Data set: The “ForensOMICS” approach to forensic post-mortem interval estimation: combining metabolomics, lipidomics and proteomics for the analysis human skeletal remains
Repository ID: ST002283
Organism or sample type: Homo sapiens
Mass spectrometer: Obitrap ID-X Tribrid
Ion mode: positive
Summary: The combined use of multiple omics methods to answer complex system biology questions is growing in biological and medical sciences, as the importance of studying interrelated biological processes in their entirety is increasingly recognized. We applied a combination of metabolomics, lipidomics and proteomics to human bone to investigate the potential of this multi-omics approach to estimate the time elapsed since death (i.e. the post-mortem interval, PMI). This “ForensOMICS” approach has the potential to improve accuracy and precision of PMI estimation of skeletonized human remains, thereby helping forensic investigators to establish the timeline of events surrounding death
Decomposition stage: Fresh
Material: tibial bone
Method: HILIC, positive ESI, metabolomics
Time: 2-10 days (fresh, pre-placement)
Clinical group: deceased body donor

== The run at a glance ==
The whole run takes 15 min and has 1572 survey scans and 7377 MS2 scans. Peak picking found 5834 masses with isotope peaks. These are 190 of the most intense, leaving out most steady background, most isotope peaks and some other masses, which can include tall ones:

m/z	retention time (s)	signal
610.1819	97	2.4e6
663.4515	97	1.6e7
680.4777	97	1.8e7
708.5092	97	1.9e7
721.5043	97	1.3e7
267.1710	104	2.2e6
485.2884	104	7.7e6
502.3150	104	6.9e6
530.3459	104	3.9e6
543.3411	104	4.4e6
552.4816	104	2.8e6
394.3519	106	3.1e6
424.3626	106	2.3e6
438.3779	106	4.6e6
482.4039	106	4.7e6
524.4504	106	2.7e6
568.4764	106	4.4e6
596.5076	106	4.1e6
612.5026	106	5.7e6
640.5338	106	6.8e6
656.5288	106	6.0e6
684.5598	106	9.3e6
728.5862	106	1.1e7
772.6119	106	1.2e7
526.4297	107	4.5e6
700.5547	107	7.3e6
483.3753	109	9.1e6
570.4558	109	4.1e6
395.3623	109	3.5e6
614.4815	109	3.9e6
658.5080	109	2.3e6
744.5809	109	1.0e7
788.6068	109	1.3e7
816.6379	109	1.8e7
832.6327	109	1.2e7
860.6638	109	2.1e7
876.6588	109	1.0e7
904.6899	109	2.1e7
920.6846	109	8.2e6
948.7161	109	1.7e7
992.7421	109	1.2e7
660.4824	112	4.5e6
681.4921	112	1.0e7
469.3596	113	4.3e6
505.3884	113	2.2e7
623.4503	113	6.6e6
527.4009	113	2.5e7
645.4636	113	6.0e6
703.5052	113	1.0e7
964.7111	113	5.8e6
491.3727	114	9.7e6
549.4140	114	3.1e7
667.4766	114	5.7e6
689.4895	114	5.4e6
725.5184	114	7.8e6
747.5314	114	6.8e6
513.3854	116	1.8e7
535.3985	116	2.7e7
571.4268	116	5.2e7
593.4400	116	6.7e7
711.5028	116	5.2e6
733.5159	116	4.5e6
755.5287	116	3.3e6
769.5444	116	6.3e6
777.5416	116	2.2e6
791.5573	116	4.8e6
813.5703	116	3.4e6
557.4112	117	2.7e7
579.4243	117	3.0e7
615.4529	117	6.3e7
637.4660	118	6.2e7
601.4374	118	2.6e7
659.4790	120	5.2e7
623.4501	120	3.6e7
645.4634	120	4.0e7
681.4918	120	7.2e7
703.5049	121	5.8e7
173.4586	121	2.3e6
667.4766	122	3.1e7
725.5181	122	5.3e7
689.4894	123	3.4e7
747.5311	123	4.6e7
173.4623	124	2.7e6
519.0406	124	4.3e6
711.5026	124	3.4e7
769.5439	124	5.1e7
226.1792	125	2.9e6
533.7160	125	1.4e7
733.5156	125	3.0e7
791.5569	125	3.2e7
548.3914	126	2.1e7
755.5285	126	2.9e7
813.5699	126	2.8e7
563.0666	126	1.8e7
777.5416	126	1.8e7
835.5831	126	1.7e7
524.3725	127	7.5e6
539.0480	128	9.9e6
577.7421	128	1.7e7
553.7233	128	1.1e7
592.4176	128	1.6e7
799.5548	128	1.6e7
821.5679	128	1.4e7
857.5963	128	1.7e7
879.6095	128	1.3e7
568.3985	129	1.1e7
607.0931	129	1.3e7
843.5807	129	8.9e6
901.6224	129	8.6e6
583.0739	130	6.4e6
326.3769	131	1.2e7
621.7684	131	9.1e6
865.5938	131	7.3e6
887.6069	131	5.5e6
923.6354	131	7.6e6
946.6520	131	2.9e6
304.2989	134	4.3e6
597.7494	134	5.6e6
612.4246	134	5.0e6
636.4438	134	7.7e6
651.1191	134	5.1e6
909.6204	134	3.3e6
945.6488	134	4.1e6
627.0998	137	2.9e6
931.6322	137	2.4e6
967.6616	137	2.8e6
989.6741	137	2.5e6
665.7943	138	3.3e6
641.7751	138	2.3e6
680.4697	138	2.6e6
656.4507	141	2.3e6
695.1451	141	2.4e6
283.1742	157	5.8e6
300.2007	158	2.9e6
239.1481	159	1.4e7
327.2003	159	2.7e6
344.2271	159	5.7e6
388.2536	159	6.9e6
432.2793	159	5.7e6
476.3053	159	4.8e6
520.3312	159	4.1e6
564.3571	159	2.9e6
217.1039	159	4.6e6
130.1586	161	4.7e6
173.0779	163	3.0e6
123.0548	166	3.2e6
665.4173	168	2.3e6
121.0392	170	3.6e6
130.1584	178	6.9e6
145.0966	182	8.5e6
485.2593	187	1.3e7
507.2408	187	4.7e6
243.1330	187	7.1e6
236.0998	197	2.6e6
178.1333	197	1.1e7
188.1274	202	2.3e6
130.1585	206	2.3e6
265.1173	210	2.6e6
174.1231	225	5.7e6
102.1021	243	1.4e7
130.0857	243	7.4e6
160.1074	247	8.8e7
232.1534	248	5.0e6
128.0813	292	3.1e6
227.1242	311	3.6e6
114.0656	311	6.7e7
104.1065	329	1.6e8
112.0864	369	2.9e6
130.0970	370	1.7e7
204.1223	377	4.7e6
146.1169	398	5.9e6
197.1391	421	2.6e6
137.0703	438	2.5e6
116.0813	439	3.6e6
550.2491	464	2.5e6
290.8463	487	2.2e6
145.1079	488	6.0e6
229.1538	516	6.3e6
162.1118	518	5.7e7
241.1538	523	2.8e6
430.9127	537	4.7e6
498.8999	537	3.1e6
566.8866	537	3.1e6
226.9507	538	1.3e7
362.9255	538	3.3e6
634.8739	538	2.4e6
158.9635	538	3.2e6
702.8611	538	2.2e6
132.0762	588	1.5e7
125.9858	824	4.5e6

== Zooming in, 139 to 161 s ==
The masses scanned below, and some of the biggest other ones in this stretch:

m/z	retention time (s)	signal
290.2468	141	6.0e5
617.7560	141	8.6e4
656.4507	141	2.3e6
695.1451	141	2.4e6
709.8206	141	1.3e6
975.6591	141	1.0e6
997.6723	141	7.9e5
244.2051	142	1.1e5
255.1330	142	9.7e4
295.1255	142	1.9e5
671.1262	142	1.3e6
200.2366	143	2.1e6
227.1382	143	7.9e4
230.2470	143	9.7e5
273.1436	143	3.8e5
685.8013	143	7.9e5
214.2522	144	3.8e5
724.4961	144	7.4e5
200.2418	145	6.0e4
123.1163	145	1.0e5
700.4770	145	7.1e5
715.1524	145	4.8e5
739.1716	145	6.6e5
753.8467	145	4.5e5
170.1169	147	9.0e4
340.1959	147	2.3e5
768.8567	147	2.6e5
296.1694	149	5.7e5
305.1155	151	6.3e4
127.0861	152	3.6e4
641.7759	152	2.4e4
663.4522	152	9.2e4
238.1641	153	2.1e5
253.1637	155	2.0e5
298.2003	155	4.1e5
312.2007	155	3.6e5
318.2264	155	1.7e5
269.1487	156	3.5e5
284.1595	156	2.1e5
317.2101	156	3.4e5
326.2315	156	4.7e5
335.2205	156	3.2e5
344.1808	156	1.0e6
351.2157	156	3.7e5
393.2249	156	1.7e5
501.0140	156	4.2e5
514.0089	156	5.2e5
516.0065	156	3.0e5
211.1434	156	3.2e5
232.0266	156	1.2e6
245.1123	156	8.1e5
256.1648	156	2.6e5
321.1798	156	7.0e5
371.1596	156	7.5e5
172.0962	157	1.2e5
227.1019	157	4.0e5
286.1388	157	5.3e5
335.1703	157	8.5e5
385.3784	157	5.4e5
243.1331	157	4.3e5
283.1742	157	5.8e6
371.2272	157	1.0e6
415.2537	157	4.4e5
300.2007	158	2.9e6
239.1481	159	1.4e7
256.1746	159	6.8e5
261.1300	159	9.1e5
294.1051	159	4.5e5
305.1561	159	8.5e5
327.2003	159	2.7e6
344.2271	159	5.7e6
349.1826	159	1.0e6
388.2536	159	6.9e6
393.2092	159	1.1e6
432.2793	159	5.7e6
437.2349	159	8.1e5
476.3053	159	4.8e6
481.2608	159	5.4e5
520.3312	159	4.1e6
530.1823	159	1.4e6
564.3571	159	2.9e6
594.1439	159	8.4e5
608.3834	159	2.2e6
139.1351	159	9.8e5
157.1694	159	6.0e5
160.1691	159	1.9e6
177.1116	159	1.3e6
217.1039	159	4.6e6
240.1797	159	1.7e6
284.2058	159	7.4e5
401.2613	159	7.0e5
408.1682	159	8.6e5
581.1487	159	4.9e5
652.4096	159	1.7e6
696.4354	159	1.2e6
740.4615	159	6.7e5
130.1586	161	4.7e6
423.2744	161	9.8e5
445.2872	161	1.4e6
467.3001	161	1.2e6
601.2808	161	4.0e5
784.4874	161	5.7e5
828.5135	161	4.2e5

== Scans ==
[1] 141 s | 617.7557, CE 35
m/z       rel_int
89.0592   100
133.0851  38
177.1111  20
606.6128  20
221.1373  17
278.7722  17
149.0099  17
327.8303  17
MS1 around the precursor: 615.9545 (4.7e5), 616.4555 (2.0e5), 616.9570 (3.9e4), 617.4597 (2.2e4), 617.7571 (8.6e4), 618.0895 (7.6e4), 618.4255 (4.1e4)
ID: No formula scored well. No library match. The spectrum may be mixed.

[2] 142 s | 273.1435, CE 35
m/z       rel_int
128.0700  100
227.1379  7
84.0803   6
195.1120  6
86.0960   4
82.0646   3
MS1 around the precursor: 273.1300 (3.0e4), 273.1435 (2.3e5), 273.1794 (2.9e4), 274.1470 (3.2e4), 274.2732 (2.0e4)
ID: Ion C12H21N2O5+, likely [M+H]+ of C12H20N2O5; structure open. Class: Carboxylic acids and derivatives.
Assigned peaks: 84.0803 C5H10N+; 86.0960 C5H12N+; 128.0700 C6H10NO2+; 195.1120 C10H15N2O2+; 227.1379 C11H19N2O3+
Candidates for C12H20N2O5 [M+H]+, with the chance of each: 0.22 COC(=O)N1CCCC1C(=O)NC(C(=O)O)C(C)C (in silico); 0.78 none of these

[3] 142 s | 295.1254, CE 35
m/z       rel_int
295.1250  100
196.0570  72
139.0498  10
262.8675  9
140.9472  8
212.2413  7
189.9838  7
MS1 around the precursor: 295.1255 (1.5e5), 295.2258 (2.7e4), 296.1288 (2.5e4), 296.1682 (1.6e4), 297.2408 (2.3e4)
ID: Elutes with scan 2, and the two masses fit one molecule, C12H20N2O5, as [M+H]+ there and [M+Na]+ here. That would make the ion C12H20N2NaO5+.
Assigned peaks: 139.0498 C6H7N2O2+; 196.0570 C7H11NNaO4+; 295.1250 precursor

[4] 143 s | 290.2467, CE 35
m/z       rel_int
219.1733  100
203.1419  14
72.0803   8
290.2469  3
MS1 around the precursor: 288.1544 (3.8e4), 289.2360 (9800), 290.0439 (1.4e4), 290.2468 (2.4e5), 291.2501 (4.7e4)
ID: Ion formula C19H32NO+; adduct and structure open.
Assigned peaks: 72.0803 C4H10N+; 203.1419 C14H19O+; 219.1733 C15H23O+; 290.2469 precursor

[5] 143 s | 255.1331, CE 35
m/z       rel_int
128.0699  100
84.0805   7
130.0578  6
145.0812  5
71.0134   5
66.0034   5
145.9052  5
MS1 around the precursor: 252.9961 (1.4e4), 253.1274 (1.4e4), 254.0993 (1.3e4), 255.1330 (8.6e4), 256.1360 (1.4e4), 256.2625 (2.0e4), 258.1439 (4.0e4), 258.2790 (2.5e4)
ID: Best ion formula, uncertain: C12H19N2O4+.
Assigned peaks: 71.0134 C3H3O2+; 84.0805 C5H10N+; 128.0699 C6H10NO2+

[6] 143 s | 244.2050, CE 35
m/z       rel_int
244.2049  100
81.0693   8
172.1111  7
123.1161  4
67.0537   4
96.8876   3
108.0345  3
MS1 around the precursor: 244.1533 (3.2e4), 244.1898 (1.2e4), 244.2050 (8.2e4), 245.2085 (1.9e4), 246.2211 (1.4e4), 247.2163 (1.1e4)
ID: Ion formula C17H26N+; adduct and structure open.
Assigned peaks: 67.0537 C5H7+; 81.0693 C6H9+; 123.1161 C9H15+; 172.1111 C12H14N+; 244.2049 precursor

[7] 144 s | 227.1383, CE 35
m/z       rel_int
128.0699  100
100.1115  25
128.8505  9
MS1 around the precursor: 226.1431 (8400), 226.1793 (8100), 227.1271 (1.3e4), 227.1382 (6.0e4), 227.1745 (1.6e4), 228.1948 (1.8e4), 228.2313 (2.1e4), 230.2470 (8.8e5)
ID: Best ion formula, uncertain: C11H19N2O3+.
Assigned peaks: 100.1115 C6H14N+; 128.0699 C6H10NO2+

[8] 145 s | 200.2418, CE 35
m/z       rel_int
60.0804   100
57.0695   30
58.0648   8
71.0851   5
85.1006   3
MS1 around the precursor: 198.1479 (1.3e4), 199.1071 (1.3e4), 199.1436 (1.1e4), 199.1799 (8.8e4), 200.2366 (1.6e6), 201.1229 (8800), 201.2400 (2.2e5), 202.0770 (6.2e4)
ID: No formula scored well. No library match. The spectrum may be mixed.

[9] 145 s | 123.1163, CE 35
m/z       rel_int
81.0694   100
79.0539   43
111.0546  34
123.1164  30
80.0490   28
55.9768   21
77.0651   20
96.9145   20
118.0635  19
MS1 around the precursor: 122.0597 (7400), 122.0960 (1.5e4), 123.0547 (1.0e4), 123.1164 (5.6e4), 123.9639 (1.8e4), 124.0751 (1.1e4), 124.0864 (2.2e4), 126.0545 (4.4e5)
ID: Ion formula C9H15+; adduct and structure open.
Assigned peaks: 79.0539 C6H7+; 81.0694 C6H9+; 123.1164 precursor

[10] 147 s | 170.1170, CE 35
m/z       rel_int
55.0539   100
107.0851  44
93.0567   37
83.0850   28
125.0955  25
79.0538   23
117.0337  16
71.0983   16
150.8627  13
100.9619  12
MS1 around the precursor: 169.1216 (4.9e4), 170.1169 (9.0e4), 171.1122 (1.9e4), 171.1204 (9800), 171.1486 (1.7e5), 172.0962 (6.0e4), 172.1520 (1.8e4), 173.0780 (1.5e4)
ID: Ion formula C9H16NO2+; adduct and structure open.
Assigned peaks: 55.0539 C4H7+; 79.0538 C6H7+; 83.0850 C6H11+; 93.0567 C6H7N+•; 107.0851 C8H11+; 125.0955 C8H13O+

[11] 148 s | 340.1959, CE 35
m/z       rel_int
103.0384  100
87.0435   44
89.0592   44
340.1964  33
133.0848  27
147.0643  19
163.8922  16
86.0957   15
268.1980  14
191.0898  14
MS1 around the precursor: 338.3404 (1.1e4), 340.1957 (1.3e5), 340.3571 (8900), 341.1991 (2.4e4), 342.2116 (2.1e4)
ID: Ion formula C14H30NO8+; adduct and structure open.
Assigned peaks: 87.0435 C4H7O2+; 89.0592 C4H9O2+; 103.0384 C4H7O3+; 133.0848 C6H13O3+; 147.0643 C6H11O4+; 191.0898 C8H15O5+; 340.1964 precursor
Candidates for C14H26O8 [M+NH4]+, with the chance of each: 0.12 1,4,7,10,13,16,19-heptaoxacyclohenicosan-2-one, O=C1COCCOCCOCCOCCOCCOCCO1; 0.05 C=COCCOCCOCCOCCOCCOCC(=O)O; 0.03 CC(C)(C)OC(=O)COCCOCCOCCOCC(=O)O; 0.80 none of these

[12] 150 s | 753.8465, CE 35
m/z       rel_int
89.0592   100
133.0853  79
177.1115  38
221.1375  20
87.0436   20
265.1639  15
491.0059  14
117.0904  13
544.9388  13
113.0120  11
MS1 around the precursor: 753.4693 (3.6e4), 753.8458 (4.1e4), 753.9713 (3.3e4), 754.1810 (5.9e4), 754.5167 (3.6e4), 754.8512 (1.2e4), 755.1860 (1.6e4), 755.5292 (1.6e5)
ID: Likely multiply charged ion. Another ion of the same compound would help confirm this. The spectrum may be mixed.

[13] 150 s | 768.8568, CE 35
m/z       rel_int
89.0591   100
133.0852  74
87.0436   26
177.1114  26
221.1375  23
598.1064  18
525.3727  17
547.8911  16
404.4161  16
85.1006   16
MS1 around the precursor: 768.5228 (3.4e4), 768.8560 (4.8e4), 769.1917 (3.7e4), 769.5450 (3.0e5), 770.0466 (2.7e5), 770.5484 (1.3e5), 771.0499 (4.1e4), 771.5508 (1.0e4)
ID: No formula scored well. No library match. The spectrum may be mixed.

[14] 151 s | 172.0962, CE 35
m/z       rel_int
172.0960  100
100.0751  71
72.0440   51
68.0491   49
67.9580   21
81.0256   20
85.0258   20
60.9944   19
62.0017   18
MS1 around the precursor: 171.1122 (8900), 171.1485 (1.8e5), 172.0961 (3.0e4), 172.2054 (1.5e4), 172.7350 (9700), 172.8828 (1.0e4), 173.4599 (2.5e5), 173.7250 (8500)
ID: Ion formula C8H14NO3+; adduct and structure open.
Assigned peaks: 62.0017 C4N+; 68.0491 C4H6N+; 72.0440 C3H6NO+; 100.0751 C5H10NO+; 172.0960 precursor

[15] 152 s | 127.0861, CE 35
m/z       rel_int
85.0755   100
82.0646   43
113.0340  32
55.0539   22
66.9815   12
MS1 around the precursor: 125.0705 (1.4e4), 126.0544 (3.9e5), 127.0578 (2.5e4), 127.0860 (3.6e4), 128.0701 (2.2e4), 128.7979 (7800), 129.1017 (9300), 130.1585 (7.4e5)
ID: Ion formula C6H11N2O+; adduct and structure open.
Assigned peaks: 55.0539 C4H7+; 82.0646 C5H8N+; 85.0755 C4H9N2+

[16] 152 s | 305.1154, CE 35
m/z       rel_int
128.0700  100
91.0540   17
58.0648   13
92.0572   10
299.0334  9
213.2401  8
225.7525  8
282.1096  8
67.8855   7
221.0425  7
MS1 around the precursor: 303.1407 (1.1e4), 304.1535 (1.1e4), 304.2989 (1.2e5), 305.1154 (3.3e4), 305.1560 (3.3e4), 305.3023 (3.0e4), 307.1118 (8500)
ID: Best ion formula, uncertain: C12H21N2O5S+. The spectrum may be mixed.
Assigned peaks: 58.0648 C3H8N+; 91.0540 C7H7+; 128.0700 C6H10NO2+

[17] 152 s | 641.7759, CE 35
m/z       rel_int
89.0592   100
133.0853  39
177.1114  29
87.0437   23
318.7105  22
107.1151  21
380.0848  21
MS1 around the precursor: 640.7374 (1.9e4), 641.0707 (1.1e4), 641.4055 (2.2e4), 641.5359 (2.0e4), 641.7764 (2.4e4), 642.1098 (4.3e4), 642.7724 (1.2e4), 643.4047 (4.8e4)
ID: No formula scored well. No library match. The spectrum may be mixed.

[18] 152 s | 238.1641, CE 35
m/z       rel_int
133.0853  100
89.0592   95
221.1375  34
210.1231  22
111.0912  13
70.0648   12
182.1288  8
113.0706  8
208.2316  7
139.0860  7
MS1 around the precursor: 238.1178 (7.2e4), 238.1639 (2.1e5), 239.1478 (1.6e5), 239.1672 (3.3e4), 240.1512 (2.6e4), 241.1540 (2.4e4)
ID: Ion C10H24NO5+, likely [M+NH4]+ of C10H20O5; structure open.
Assigned peaks: 89.0592 C4H9O2+; 133.0853 C6H13O3+; 221.1375 C10H21O5+
Candidates, with the chance of each: 0.46 15-Crown-5, C1COCCOCCOCCOCCO1 as [M+NH4]+; 0.11 1,2,5,8,11-pentaoxacyclopentadecane, C1CCOOCCOCCOCCOC1 as [M+NH4]+; 0.07 2-[2-[2-[2-(2-aminoethoxy)ethoxy]ethoxy]ethoxy]ethanol, NCCOCCOCCOCCOCCO as [M+H]+; 0.04 1,2,5,8,13-pentaoxacyclopentadecane, C1CCOCCOOCCOCCOC1 as [M+NH4]+; 0.03 C1COCCOCCOCCOCOC1 as [M+NH4]+ (in silico); 0.29 none of these

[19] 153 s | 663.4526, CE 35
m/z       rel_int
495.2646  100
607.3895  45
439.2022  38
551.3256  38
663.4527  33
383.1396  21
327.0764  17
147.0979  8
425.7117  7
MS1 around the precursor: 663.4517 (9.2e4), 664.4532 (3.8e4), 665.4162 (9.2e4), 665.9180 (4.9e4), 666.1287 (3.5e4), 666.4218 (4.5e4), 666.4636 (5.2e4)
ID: [M+H]+, C42H63O4P, CC(C)(C)c1ccc(OP(=O)(Oc2ccc(C(C)(C)C)cc2C(C)(C)C)Oc2ccc(C(C)(C)C)cc2C(C)(C)C)c(C(C)(C)C)c1, Tris(2,4-di-tert-butylphenyl)phosphate [level 2] No standard was run, so an isomer is possible.
Assigned peaks: 383.1396 C22H24O4P+; 439.2022 C26H32O4P+; 495.2646 C30H40O4P+; 551.3256 C34H48O4P+; 607.3895 C38H56O4P+; 663.4527 precursor

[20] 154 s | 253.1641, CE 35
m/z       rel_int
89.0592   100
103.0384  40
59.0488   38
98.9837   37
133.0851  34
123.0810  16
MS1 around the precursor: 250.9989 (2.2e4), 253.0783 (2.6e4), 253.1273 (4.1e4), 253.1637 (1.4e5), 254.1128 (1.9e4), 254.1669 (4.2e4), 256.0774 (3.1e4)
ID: Ion C11H25O6+, likely [M+H]+ of C11H24O6; structure open. Class: Organooxygen compounds.
Assigned peaks: 59.0488 C3H7O+; 89.0592 C4H9O2+; 103.0384 C4H7O3+; 133.0851 C6H13O3+
Candidates for C11H24O6 [M+H]+, with the chance of each: 0.09 2,5,8,11,14-Pentaoxahexadecan-16-ol, COCCOCCOCCOCCOCCO; 0.03 COCCOCCOCOCCOCCOC; 0.88 none of these

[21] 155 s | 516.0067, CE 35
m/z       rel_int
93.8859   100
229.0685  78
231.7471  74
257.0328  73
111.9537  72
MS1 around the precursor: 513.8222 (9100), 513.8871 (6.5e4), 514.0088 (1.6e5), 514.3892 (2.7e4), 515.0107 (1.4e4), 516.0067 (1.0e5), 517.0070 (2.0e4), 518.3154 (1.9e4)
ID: Likely inorganic or metal-containing ion.

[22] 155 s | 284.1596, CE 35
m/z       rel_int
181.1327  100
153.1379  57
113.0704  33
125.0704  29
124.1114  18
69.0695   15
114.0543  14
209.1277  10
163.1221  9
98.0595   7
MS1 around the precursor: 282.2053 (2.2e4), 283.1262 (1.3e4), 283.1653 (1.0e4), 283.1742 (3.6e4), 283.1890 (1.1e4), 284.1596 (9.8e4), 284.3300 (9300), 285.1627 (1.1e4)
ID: Best ion formula, uncertain: C13H22N3O4+. Another ion of the same compound would help confirm this.
Assigned peaks: 69.0695 C5H9+; 98.0595 C5H8NO+; 113.0704 C5H9N2O+; 114.0543 C5H8NO2+; 124.1114 C8H14N+; 125.0704 C6H9N2O+; 153.1379 C9H17N2+; 163.1221 C10H15N2+; 181.1327 C10H17N2O+; 209.1277 C11H17N2O2+

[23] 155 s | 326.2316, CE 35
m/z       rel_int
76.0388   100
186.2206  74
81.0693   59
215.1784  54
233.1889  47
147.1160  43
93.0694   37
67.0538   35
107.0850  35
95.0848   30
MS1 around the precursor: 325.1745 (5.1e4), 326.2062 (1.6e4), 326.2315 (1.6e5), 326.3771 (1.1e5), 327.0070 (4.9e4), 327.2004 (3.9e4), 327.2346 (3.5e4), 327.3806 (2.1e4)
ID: Ion formula C18H32NO4+; adduct and structure open.
Assigned peaks: 67.0538 C5H7+; 76.0388 C2H6NO2+; 81.0693 C6H9+; 93.0694 C7H9+; 95.0848 C7H11+; 107.0850 C8H11+; 147.1160 C11H15+; 186.2206 C12H28N+; 215.1784 C16H23+; 233.1889 C16H25O+

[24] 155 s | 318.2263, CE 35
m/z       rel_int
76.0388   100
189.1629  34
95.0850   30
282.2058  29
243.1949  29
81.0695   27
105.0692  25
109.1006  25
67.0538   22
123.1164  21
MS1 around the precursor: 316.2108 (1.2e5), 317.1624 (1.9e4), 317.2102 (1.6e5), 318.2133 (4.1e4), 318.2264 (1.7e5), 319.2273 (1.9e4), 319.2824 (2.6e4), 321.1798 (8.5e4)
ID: Ion C16H32NO5+, likely [M+H]+ of C16H31NO5; structure open.
Assigned peaks: 67.0538 C5H7+; 76.0388 C2H6NO2+; 81.0695 C6H9+; 95.0850 C7H11+; 105.0692 C8H9+; 109.1006 C8H13+; 123.1164 C9H15+; 189.1629 C14H21+; 243.1949 C14H27O3+; 282.2058 C16H28NO3+

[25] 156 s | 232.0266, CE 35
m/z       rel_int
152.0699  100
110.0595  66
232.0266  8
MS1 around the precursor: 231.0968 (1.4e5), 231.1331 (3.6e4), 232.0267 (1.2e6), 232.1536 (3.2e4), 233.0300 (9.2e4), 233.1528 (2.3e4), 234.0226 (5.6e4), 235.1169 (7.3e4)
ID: Putatively Paracetamol sulfate (C8H9NO5S, [M+H]+): CC(=O)Nc1ccc(OS(=O)(=O)O)cc1.
Assigned peaks: 110.0595 C6H8NO+; 152.0699 C8H10NO2+ (piece *Oc1ccc(NC(C)=O)cc1); 232.0266 precursor

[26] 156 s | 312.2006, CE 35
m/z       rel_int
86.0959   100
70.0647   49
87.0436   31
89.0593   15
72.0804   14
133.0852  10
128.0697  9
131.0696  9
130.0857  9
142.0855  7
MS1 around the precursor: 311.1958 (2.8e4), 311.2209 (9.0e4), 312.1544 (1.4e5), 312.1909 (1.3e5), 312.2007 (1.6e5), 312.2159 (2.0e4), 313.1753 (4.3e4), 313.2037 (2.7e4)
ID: Best ion formula, uncertain: C13H30NO7+. A better scan would help confirm this. The spectrum may be mixed.
Assigned peaks: 70.0647 C4H8N+; 72.0804 C4H10N+; 86.0959 C5H12N+; 87.0436 C4H7O2+; 89.0593 C4H9O2+; 128.0697 C6H10NO2+; 130.0857 C6H12NO2+; 131.0696 C6H11O3+; 133.0852 C6H13O3+; 142.0855 C7H12NO2+

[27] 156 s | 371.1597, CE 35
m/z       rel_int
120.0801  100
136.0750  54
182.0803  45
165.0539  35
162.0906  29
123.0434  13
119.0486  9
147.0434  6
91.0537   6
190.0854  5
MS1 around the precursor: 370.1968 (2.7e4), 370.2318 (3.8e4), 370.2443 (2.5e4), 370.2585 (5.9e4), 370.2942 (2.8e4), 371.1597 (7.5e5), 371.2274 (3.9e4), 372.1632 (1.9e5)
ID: Tentatively CC(=O)NC(Cc1ccccc1)C(=O)NC(Cc1ccc(O)cc1)C(=O)O or a related isomer (C20H22N2O5, [M+H]+). Class: Carboxylic acids and derivatives.
Assigned peaks: 91.0537 C7H7+; 119.0486 C8H7O+; 120.0801 C8H10N+; 123.0434 C7H7O2+; 136.0750 C8H10NO+; 147.0434 C9H7O2+; 162.0906 C10H12NO+; 165.0539 C9H9O3+; 182.0803 C9H12NO3+; 190.0854 C11H12NO2+

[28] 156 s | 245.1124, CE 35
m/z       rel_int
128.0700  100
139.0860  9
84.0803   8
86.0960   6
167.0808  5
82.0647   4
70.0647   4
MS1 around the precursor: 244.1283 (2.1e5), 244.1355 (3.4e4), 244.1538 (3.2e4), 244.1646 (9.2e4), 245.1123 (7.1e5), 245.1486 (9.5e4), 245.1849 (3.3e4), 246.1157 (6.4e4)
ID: Ion C10H17N2O5+, likely [M+H]+ of C10H16N2O5; structure open.
Assigned peaks: 70.0647 C4H8N+; 82.0647 C5H8N+; 84.0803 C5H10N+; 86.0960 C5H12N+; 128.0700 C6H10NO2+; 139.0860 C7H11N2O+; 167.0808 C8H11N2O2+

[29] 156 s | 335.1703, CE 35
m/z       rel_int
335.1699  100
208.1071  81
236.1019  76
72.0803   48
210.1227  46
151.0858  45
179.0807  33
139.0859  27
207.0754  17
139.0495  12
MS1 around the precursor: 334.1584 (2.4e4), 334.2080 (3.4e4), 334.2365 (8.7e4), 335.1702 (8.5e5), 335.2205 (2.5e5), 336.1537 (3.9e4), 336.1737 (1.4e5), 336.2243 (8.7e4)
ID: Ion C16H23N4O4+, likely [M+H]+ of C16H22N4O4; structure open.
Assigned peaks: 72.0803 C4H10N+; 139.0495 C6H7N2O2+; 139.0859 C7H11N2O+; 151.0858 C8H11N2O+; 179.0807 C9H11N2O2+; 207.0754 C10H11N2O3+; 208.1071 C10H14N3O2+; 210.1227 C10H16N3O2+; 236.1019 C11H14N3O3+; 335.1699 precursor

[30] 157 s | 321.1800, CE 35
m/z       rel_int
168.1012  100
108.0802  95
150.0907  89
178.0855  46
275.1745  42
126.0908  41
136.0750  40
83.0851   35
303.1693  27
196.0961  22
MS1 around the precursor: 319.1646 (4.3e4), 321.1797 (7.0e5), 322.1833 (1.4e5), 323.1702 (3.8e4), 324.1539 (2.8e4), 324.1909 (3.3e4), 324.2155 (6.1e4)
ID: Ion C17H25N2O4+, likely [M+H]+ of C17H24N2O4; structure open.
Assigned peaks: 83.0851 C6H11+; 108.0802 C7H10N+; 126.0908 C7H12NO+; 136.0750 C8H10NO+; 150.0907 C9H12NO+; 168.1012 C9H14NO2+; 178.0855 C10H12NO2+; 196.0961 C10H14NO3+; 275.1745 C16H23N2O2+; 303.1693 C17H23N2O3+

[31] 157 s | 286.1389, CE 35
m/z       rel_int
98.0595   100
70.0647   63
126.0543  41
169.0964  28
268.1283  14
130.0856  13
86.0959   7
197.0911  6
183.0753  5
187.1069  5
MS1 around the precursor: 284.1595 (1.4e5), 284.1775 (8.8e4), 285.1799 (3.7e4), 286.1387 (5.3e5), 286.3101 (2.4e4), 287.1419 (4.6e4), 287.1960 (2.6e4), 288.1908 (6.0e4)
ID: Ion C12H20N3O5+, likely [M+H]+ of C12H19N3O5; structure open. Class: Carboxylic acids and derivatives.
Assigned peaks: 70.0647 C4H8N+; 86.0959 C5H12N+; 98.0595 C5H8NO+; 126.0543 C6H8NO2+; 130.0856 C6H12NO2+; 169.0964 C8H13N2O2+; 183.0753 C8H11N2O3+; 187.1069 C8H15N2O3+; 197.0911 C9H13N2O3+; 268.1283 C12H18N3O4+
Candidates for C12H19N3O5 [M+H]+, with the chance of each: 0.22 CC(NC(=O)C(C)NC(=O)C1CCCN1C=O)C(=O)O (in silico); 0.78 none of these

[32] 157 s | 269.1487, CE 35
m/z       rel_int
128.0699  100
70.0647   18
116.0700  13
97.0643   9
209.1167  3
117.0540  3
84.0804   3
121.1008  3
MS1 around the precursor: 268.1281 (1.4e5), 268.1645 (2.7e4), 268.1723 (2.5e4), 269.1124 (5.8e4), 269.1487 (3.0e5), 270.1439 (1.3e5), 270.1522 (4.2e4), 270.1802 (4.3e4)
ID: Best ion formula, uncertain: C13H21N2O4+.
Assigned peaks: 70.0647 C4H8N+; 97.0643 C6H9O+; 116.0700 C5H10NO2+; 128.0699 C6H10NO2+

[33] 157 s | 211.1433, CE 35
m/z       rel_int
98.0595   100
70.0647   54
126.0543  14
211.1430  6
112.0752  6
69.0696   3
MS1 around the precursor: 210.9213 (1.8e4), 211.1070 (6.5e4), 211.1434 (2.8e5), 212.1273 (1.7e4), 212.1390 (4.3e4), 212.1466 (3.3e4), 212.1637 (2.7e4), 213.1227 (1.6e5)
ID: Ion formula C11H19N2O2+; adduct and structure open. Class: Carboxylic acids and derivatives.
Assigned peaks: 70.0647 C4H8N+; 98.0595 C5H8NO+; 112.0752 C6H10NO+; 126.0543 C6H8NO2+; 211.1430 precursor

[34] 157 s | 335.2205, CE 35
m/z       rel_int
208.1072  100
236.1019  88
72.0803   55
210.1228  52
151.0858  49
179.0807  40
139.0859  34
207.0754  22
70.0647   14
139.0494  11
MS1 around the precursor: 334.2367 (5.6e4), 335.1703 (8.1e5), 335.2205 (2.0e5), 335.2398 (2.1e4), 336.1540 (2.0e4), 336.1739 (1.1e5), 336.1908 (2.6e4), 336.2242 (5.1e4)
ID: No formula scored well. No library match. The spectrum may be mixed.

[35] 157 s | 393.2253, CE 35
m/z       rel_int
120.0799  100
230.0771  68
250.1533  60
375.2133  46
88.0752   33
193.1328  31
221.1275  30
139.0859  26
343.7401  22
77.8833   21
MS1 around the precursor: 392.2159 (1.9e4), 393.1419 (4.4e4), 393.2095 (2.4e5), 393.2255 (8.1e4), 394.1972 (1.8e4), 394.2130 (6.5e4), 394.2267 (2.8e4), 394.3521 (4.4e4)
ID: Precursor loses H2O to 375.2133. No formula scored well. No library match. The spectrum may be mixed.

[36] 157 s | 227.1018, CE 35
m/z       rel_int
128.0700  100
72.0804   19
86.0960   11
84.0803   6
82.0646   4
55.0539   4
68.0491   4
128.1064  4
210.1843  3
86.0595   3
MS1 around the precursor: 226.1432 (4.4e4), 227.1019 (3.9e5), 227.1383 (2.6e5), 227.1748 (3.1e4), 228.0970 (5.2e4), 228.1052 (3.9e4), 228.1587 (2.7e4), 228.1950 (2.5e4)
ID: Ion C10H15N2O4+, likely [M+H]+ of C10H14N2O4; structure open.
Assigned peaks: 72.0804 C4H10N+; 82.0646 C5H8N+; 84.0803 C5H10N+; 86.0960 C5H12N+; 128.0700 C6H10NO2+

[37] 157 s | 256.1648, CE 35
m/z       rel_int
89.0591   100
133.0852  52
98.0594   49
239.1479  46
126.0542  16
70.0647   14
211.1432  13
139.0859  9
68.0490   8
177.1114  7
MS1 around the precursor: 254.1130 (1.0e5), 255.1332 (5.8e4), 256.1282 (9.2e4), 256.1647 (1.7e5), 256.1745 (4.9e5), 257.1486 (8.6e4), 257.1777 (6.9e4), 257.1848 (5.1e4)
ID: Best ion formula, uncertain: C12H22N3O3+. The spectrum may be mixed.
Assigned peaks: 68.0490 C4H6N+; 70.0647 C4H8N+; 98.0594 C5H8NO+; 126.0542 C6H8NO2+; 139.0859 C7H11N2O+; 211.1432 C11H19N2O2+

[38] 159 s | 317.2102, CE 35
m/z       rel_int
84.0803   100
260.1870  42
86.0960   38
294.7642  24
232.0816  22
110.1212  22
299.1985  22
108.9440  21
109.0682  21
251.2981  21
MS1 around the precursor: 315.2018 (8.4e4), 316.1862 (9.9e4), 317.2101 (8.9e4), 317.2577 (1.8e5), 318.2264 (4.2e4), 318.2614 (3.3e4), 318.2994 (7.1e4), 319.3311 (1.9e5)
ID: No formula scored well. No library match. The spectrum may be mixed.

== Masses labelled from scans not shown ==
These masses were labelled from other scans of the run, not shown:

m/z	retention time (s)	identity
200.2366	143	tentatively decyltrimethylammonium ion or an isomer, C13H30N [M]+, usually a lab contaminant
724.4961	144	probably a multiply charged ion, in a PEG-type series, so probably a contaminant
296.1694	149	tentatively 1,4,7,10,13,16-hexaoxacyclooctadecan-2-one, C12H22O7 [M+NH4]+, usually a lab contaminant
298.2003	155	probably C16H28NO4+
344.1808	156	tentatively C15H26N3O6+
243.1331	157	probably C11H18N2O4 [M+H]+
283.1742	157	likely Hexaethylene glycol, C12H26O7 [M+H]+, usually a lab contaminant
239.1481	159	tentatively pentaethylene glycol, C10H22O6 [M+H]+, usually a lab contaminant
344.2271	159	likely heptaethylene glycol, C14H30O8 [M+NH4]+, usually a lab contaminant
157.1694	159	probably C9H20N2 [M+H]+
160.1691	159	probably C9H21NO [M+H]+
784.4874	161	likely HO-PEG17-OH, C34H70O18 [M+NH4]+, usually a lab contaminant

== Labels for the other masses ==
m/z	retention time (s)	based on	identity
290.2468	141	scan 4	C19H32NO+
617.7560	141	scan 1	not assigned
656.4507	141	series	likely an ethoxylated polymer, in a series with steps of C2H4O
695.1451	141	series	likely an ethoxylated polymer, in a series with steps of C2H4O
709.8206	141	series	likely an ethoxylated polymer, in a series with steps of C2H4O
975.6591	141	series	likely an ethoxylated polymer, in a series with steps of C2H4O
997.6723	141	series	likely an ethoxylated polymer, in a series with steps of C2H4O
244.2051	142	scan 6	C17H26N+
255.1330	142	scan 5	tentatively C12H19N2O4+
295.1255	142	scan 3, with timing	probably [M+Na]+ of the molecule that gives 273.1436 (C12H20N2O5)
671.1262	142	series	likely an ethoxylated polymer, in a series with steps of C2H4O
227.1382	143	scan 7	tentatively C11H19N2O3+
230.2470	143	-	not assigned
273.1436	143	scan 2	probably C12H20N2O5 [M+H]+
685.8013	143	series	likely an ethoxylated polymer, in a series with steps of C2H4O
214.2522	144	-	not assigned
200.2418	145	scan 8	not assigned
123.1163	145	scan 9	C9H15+
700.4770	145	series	likely an ethoxylated polymer, in a series with steps of C2H4O
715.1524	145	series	likely an ethoxylated polymer, in a series with steps of C2H4O
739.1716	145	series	likely an ethoxylated polymer, in a series with steps of C2H4O
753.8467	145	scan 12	probably a multiply charged ion, in a PEG-type series, so probably a contaminant
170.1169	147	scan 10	C9H16NO2+
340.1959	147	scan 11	C14H30NO8+
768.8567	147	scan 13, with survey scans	probably an isotope peak of 768.5225
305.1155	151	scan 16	tentatively C12H21N2O5S+ (the spectrum may be mixed)
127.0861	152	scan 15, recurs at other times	C6H11N2O+ (perhaps background, or a peak's tail)
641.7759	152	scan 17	not assigned
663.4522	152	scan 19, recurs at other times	putatively Tris(2,4-di-tert-butylphenyl)phosphate, C42H63O4P [M+H]+, usually a lab contaminant (perhaps background, or a peak's tail)
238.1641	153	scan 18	probably C10H20O5 [M+NH4]+
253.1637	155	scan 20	probably C11H24O6 [M+H]+
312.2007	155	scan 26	tentatively C13H30NO7+ (the spectrum may be mixed)
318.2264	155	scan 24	probably C16H31NO5 [M+H]+
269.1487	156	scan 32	tentatively C13H21N2O4+
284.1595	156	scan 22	tentatively C13H22N3O4+
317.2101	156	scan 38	not assigned
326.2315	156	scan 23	C18H32NO4+
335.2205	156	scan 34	not assigned
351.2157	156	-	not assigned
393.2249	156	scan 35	not assigned
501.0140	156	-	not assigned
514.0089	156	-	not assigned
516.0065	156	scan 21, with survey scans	probably an isotope peak of 514.0089
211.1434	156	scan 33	C11H19N2O2+
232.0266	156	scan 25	putatively Paracetamol sulfate, C8H9NO5S [M+H]+
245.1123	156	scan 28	probably C10H16N2O5 [M+H]+
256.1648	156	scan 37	tentatively C12H22N3O3+ (the spectrum may be mixed)
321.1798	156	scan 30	probably C17H24N2O4 [M+H]+
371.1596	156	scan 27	tentatively CC(=O)NC(Cc1ccccc1)C(=O)NC(Cc1ccc(O)cc1)C(=O)O or an isomer, C20H22N2O5 [M+H]+
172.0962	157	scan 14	C8H14NO3+
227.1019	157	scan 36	probably C10H14N2O4 [M+H]+
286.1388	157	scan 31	probably C12H19N3O5 [M+H]+
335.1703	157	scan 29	probably C16H22N4O4 [M+H]+
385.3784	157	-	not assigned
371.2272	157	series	likely an ethoxylated polymer, in a series with steps of C2H4O
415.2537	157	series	likely an ethoxylated polymer, in a series with steps of C2H4O
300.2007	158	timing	probably [M+NH4]+ of the molecule that gives 283.1742 (likely Hexaethylene glycol), usually a lab contaminant
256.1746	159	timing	probably [M+NH4]+ of the molecule that gives 239.1481 (tentatively pentaethylene glycol), usually a lab contaminant
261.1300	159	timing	probably [M+Na]+ of the molecule that gives 239.1481 (tentatively pentaethylene glycol), usually a lab contaminant
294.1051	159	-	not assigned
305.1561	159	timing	probably [M+Na]+ of the molecule that gives 283.1742 (likely Hexaethylene glycol), usually a lab contaminant
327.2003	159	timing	probably [M+H]+ of the molecule that gives 344.2271 (likely heptaethylene glycol), usually a lab contaminant
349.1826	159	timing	probably [M+Na]+ of the molecule that gives 344.2271 (likely heptaethylene glycol), usually a lab contaminant
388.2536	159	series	likely an ethoxylated polymer, in a series with steps of C2H4O
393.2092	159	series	likely an ethoxylated polymer, in a series with steps of C2H4O
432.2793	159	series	likely an ethoxylated polymer, in a series with steps of C2H4O
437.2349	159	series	likely an ethoxylated polymer, in a series with steps of C2H4O
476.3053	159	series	likely an ethoxylated polymer, in a series with steps of C2H4O
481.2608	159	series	likely an ethoxylated polymer, in a series with steps of C2H4O
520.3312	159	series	likely an ethoxylated polymer, in a series with steps of C2H4O
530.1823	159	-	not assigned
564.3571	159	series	likely an ethoxylated polymer, in a series with steps of C2H4O
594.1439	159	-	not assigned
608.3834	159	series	likely an ethoxylated polymer, in a series with steps of C2H4O
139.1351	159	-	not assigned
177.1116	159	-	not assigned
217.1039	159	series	likely an ethoxylated polymer, in a series with steps of C2H4O
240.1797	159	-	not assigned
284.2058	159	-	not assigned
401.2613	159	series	likely an ethoxylated polymer, in a series with steps of C2H4O
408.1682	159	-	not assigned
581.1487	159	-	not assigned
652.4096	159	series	likely an ethoxylated polymer, in a series with steps of C2H4O
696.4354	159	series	likely an ethoxylated polymer, in a series with steps of C2H4O
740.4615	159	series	likely an ethoxylated polymer, in a series with steps of C2H4O
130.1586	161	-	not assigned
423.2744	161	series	likely an ethoxylated polymer, in a series with steps of C2H4O
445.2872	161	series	likely an ethoxylated polymer, in a series with steps of C2H4O
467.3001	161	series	likely an ethoxylated polymer, in a series with steps of C2H4O
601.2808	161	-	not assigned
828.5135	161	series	likely an ethoxylated polymer, in a series with steps of C2H4O

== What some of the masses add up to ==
- At 143 s, 2 masses probably come from one molecule, C12H20N2O5: 273.1436 [M+H]+ and 295.1255 [M+Na]+.
- At 157 s, 3 masses probably come from one molecule, likely Hexaethylene glycol (C12H26O7), usually a lab contaminant: 283.1742 [M+H]+, 305.1561 [M+Na]+ and 300.2007 [M+NH4]+.
- At 159 s, 3 masses probably come from one molecule, likely heptaethylene glycol (C14H30O8), usually a lab contaminant: 344.2271 [M+NH4]+, 327.2003 [M+H]+ and 349.1826 [M+Na]+.
- At 159 s, 3 masses probably come from one molecule, tentatively pentaethylene glycol (C10H22O6), usually a lab contaminant: 239.1481 [M+H]+, 261.1300 [M+Na]+ and 256.1746 [M+NH4]+.